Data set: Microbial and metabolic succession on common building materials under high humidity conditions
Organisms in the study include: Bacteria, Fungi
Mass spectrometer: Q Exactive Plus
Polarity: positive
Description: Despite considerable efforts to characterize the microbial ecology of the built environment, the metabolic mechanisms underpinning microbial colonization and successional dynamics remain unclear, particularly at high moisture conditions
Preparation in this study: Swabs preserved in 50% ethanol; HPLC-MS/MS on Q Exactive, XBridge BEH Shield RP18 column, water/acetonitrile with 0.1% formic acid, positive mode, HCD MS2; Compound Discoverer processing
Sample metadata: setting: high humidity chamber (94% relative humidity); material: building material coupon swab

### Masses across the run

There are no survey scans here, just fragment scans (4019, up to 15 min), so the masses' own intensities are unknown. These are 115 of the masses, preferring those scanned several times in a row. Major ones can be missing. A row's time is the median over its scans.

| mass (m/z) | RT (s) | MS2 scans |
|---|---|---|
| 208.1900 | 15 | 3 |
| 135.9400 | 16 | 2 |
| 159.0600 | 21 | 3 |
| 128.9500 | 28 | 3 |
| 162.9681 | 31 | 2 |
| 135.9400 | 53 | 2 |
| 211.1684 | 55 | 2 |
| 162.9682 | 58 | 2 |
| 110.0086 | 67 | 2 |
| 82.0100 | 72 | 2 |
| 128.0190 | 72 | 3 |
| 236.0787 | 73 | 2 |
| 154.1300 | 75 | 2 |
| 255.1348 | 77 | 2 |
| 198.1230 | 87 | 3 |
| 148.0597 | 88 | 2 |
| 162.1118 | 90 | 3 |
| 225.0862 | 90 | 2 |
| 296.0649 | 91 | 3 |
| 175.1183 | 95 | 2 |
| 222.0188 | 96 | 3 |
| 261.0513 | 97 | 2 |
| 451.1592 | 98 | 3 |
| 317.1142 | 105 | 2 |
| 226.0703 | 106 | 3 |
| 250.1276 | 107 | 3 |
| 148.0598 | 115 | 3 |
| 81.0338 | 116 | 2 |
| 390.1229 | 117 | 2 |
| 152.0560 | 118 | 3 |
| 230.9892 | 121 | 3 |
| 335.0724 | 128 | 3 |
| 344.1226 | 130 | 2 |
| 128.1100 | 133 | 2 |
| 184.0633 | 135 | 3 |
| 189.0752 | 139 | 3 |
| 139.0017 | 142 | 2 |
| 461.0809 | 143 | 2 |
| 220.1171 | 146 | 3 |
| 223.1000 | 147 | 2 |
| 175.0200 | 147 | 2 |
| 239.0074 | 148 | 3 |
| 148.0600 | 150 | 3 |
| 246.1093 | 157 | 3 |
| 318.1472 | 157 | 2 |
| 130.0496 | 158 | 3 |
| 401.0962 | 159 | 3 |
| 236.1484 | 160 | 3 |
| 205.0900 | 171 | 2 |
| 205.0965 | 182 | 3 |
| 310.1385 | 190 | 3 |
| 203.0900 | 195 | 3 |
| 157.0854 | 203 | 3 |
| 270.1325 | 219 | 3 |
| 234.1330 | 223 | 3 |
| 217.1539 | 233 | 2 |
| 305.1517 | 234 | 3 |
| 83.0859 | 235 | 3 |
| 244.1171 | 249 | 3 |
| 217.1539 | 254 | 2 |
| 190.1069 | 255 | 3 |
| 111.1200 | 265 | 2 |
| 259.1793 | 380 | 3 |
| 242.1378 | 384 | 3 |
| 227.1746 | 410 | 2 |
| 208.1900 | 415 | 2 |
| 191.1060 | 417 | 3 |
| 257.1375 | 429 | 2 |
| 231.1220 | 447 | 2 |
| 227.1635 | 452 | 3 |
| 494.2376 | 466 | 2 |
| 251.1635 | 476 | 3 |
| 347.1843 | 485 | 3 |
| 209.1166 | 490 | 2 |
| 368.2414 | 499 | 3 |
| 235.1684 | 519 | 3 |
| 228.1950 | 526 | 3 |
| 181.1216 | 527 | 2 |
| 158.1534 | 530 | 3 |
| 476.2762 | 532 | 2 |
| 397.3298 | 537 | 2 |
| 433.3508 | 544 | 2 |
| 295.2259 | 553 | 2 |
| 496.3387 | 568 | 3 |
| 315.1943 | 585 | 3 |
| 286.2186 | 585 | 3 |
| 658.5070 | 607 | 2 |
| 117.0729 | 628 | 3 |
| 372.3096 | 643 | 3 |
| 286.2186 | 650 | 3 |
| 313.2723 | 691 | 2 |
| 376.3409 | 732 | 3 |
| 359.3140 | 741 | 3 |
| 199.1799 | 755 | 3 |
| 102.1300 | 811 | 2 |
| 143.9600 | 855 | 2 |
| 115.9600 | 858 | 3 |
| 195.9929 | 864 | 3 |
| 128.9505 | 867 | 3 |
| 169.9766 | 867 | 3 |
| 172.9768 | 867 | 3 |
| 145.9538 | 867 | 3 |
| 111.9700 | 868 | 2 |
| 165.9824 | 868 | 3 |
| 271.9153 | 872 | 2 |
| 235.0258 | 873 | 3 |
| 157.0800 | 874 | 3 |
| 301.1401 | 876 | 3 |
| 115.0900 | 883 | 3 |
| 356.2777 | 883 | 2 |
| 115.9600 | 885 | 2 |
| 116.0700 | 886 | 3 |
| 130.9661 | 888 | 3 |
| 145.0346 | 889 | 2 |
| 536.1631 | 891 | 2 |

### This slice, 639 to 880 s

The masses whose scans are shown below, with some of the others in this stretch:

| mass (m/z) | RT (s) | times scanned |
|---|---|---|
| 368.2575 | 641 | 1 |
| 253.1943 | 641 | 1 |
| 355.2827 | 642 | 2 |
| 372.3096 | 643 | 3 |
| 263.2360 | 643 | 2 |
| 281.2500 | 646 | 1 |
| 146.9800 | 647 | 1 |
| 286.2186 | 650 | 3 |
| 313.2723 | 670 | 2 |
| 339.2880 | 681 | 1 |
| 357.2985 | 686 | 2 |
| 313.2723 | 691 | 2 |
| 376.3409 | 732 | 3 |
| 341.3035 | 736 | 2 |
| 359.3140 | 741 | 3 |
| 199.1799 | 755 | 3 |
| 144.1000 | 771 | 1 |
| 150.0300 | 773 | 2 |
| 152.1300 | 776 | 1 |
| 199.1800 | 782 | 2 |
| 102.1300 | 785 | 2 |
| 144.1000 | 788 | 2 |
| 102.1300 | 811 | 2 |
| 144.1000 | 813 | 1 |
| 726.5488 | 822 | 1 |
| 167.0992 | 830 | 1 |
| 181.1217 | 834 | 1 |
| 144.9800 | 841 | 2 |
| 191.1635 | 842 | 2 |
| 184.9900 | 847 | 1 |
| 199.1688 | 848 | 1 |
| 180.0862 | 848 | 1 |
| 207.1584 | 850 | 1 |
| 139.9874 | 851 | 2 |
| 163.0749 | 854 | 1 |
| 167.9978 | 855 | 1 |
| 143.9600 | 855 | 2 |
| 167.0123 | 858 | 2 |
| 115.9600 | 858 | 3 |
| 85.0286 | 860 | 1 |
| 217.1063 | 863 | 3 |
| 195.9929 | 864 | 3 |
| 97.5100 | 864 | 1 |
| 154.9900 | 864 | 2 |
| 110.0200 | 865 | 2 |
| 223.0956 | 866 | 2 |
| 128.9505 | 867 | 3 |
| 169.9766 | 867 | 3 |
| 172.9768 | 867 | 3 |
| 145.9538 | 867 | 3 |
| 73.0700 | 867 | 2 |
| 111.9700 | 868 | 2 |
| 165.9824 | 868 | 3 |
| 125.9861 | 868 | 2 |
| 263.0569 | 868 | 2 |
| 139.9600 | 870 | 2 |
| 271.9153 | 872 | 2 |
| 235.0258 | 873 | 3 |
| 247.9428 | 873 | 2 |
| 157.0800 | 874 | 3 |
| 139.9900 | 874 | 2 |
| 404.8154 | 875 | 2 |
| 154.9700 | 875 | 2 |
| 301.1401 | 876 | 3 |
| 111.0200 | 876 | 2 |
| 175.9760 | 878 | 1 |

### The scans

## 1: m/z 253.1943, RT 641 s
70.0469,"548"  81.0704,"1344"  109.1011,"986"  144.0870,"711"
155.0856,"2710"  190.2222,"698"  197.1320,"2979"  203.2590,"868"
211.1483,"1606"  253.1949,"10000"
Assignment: Best ion formula, uncertain: C19H25+. Confidence 0.82.
Peak assignments: 81.0704 C6H9+; 109.1011 C8H13+; 155.0856 C12H11+; 197.1320 C15H17+; 211.1483 C16H19+; 253.1949 C19H25+ precursor

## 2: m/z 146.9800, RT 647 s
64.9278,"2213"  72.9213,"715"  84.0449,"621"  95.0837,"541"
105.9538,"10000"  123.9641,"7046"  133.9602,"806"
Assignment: Reads as inorganic or metal-containing ion. Confidence 0.80.

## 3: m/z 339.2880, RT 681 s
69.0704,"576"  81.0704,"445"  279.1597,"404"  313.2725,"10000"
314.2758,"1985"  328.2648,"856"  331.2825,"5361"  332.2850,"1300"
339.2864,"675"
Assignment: Best ion formula, uncertain: C21H39O3+. Confidence 0.60.
Peak assignments: 69.0704 C5H9+; 81.0704 C6H9+; 313.2725 C19H37O3+; 339.2864 C21H39O3+ precursor

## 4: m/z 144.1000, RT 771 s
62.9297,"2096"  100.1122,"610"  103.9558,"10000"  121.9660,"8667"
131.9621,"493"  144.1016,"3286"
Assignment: Reads as inorganic or metal-containing ion. Confidence 0.80.

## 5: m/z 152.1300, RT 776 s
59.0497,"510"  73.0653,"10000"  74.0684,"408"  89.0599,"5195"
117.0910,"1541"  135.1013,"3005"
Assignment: Not annotated.

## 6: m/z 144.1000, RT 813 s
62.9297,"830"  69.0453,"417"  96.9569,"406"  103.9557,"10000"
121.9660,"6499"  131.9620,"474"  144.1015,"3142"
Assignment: Reads as inorganic or metal-containing ion. Confidence 0.80.

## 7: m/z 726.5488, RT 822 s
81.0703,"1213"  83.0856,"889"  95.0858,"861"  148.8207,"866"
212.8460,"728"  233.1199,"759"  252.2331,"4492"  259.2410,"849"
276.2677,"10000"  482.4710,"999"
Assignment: Likely formula C41H75NO9 ([M+H]+, ion C41H76NO9+). Confidence 0.94.
Peak assignments: 81.0703 C6H9+; 83.0856 C6H11+; 95.0858 C7H11+; 252.2331 C16H30NO+; 259.2410 C19H31+; 276.2677 C19H34N+; 482.4710 C34H60N+

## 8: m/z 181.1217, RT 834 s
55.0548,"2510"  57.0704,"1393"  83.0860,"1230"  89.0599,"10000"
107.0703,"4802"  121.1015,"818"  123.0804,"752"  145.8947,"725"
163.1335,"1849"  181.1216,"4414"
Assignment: Likely formula C11H16O2 ([M+H]+, ion C11H17O2+). Confidence 0.78.
Peak assignments: 55.0548 C4H7+; 57.0704 C4H9+; 83.0860 C6H11+; 121.1015 C9H13+; 123.0804 C8H11O+; 181.1216 C11H17O2+ precursor
Chance of each structure for C11H16O2 [M+H]+: 2-Phenylpropionaldehyde dimethyl acetal, COC(OC)C(C)c1ccccc1 0.16; other 0.84

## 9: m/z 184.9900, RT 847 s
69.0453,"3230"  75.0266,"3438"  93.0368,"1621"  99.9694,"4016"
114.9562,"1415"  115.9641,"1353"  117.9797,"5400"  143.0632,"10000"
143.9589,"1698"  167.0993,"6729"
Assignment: Reads as inorganic or metal-containing ion. A better scan would help confirm this. Confidence 0.75.

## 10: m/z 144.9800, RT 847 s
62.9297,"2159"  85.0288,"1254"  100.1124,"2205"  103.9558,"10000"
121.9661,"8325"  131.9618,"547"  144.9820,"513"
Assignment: Reads as inorganic or metal-containing ion. Confidence 0.80.

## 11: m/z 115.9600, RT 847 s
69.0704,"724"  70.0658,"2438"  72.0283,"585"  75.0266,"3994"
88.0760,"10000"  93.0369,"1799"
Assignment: Unassigned.

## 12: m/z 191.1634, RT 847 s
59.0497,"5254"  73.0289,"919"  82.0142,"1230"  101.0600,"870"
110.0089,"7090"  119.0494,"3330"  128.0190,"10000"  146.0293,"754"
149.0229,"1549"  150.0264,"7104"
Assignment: Best ion formula, uncertain: C10H23O3+. This spectrum alone may not be enough to confirm it. Much of the strong signal is not assigned to this ion.

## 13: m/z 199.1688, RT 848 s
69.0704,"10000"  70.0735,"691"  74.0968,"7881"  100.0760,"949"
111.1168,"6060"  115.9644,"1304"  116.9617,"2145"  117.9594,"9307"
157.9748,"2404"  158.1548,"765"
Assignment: The ion is C12H23O2+. A better scan would help confirm this. Much of the strong signal is not assigned to this ion.

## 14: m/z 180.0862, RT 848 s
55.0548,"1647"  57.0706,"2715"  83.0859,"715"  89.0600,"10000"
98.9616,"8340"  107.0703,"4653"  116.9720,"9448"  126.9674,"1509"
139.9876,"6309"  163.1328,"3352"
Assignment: Likely formula C6H10O5 ([M+NH4]+, ion C6H14NO5+). Much of the strong signal is not assigned to this ion.

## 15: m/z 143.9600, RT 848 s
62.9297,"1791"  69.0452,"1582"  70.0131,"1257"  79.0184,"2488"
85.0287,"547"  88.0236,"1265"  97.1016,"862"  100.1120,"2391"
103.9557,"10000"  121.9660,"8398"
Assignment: No confident match or formula.

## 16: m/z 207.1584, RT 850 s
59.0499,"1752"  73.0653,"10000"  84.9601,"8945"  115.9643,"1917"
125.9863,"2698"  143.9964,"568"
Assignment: The ion is C10H23O4+. A better scan would help confirm this. Much of the strong signal is not assigned to this ion.

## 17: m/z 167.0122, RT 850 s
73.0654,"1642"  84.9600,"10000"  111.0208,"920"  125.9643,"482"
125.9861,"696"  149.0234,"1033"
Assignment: Reads as inorganic or metal-containing ion. Confidence 0.80.

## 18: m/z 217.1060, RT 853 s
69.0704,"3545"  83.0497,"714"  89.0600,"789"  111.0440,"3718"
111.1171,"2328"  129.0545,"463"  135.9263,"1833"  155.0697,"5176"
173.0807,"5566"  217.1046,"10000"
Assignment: Formula candidates: C10H17O5+, score 0.87. If right, neutral C10H16O5, [M+H]+. Under C10H17O5+: peaks explained: 173.0807 C8H13O4+, 155.0697 C8H11O3+, 129.0545 C6H9O3+, 111.1171 C8H15+, 111.0440 C6H7O2+, 89.0600 C4H9O2+, 83.0497 C5H7O+, 69.0704 C5H9+.

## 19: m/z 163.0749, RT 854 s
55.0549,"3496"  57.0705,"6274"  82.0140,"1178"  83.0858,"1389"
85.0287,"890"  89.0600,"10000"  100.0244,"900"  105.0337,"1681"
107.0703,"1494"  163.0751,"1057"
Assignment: The ion is C10H11O2+. Possibly formed in the source.

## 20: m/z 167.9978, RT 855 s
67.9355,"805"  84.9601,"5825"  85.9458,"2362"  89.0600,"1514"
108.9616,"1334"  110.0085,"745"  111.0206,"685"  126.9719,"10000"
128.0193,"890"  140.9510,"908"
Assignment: Reads as inorganic or metal-containing ion. Confidence 0.80.

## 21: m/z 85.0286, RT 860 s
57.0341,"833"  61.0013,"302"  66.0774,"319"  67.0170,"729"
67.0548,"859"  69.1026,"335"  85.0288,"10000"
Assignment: Likely formula C4H4O2 ([M+H]+, ion C4H5O2+).

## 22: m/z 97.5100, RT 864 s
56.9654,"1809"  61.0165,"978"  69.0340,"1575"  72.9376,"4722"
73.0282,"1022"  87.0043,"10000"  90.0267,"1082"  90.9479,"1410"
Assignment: Unknown.

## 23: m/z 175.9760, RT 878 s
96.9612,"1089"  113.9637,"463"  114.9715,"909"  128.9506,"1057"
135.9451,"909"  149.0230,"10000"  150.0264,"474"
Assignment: Reads as inorganic or metal-containing ion. Confidence 0.80.

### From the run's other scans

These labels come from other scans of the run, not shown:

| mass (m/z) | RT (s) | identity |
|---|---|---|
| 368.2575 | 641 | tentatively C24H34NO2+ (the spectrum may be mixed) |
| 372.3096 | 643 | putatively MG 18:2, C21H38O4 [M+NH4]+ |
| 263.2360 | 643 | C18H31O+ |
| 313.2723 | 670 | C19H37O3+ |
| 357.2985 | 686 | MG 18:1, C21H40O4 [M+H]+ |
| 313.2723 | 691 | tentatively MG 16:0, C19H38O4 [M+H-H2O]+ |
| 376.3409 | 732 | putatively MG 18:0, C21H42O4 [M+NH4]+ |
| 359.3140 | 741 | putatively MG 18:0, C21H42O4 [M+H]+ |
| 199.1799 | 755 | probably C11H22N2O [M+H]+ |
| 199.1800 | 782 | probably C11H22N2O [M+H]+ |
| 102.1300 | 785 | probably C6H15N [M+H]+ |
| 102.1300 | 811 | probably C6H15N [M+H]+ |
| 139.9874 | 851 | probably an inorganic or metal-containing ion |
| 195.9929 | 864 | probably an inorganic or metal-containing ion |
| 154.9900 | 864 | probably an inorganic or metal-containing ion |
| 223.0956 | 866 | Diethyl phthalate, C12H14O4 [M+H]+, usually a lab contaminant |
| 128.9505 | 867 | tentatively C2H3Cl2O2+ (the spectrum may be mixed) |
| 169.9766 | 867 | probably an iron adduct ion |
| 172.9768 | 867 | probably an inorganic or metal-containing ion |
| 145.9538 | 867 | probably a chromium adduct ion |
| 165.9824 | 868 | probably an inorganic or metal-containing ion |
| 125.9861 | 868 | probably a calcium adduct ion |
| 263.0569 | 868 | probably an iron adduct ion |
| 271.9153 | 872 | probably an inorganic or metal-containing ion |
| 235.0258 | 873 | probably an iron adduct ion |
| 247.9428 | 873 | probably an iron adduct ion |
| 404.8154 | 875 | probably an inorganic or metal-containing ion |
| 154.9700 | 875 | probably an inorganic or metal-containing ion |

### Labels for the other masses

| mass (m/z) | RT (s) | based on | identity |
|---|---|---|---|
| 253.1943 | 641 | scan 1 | tentatively C19H25+ |
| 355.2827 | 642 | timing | probably [M+H]+ of the molecule that gives 372.3096 (putatively MG 18:2) |
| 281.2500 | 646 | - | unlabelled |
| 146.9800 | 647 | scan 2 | probably an inorganic or metal-containing ion |
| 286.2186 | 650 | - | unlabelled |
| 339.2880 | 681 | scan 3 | tentatively C21H39O3+ |
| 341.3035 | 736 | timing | probably [M+H-H2O]+ of the molecule that gives 359.3140 (putatively MG 18:0) |
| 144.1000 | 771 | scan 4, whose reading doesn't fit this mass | unlabelled |
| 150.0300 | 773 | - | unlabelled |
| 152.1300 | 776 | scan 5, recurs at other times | unlabelled (perhaps background, or a peak's tail) |
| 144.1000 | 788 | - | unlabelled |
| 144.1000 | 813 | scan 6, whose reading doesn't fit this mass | unlabelled |
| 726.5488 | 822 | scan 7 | probably C41H75NO9 [M+H]+ |
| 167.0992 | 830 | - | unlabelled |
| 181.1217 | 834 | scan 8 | probably C11H16O2 [M+H]+ |
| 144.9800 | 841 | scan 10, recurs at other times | probably an inorganic or metal-containing ion (perhaps background, or a peak's tail) |
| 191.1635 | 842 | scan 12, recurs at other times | tentatively C10H23O3+ (the spectrum may be mixed) (perhaps background, or a peak's tail) |
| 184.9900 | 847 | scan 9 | probably an inorganic or metal-containing ion |
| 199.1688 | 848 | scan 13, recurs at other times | probably C12H23O2+ (the spectrum may be mixed) (perhaps background, or a peak's tail) |
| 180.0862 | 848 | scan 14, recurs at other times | probably C6H10O5 [M+NH4]+ (the spectrum may be mixed) (perhaps background, or a peak's tail) |
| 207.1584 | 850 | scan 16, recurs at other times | probably C10H23O4+ (the spectrum may be mixed) (perhaps background, or a peak's tail) |
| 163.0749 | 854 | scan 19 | probably C10H11O2+ |
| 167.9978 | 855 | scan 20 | probably an inorganic or metal-containing ion |
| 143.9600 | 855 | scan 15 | unlabelled |
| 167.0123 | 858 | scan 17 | probably an inorganic or metal-containing ion |
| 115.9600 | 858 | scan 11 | unlabelled |
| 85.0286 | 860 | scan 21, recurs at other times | probably C4H4O2 [M+H]+ (perhaps background, or a peak's tail) |
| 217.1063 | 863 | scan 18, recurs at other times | unlabelled (perhaps background, or a peak's tail) |
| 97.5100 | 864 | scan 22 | unlabelled |
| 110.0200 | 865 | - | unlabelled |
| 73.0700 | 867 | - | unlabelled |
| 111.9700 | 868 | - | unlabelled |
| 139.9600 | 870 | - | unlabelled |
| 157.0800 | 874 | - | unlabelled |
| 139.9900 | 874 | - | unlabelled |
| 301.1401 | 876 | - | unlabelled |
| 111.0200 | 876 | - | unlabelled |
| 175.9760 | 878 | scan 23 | probably an inorganic or metal-containing ion |

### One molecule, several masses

- At 643 s, 2 masses probably come from one molecule, putatively MG 18:2 (C21H38O4): 372.3096 [M+NH4]+ and 355.2827 [M+H]+.
- At 741 s, 2 masses probably come from one molecule, putatively MG 18:0 (C21H42O4): 359.3140 [M+H]+ and 341.3035 [M+H-H2O]+.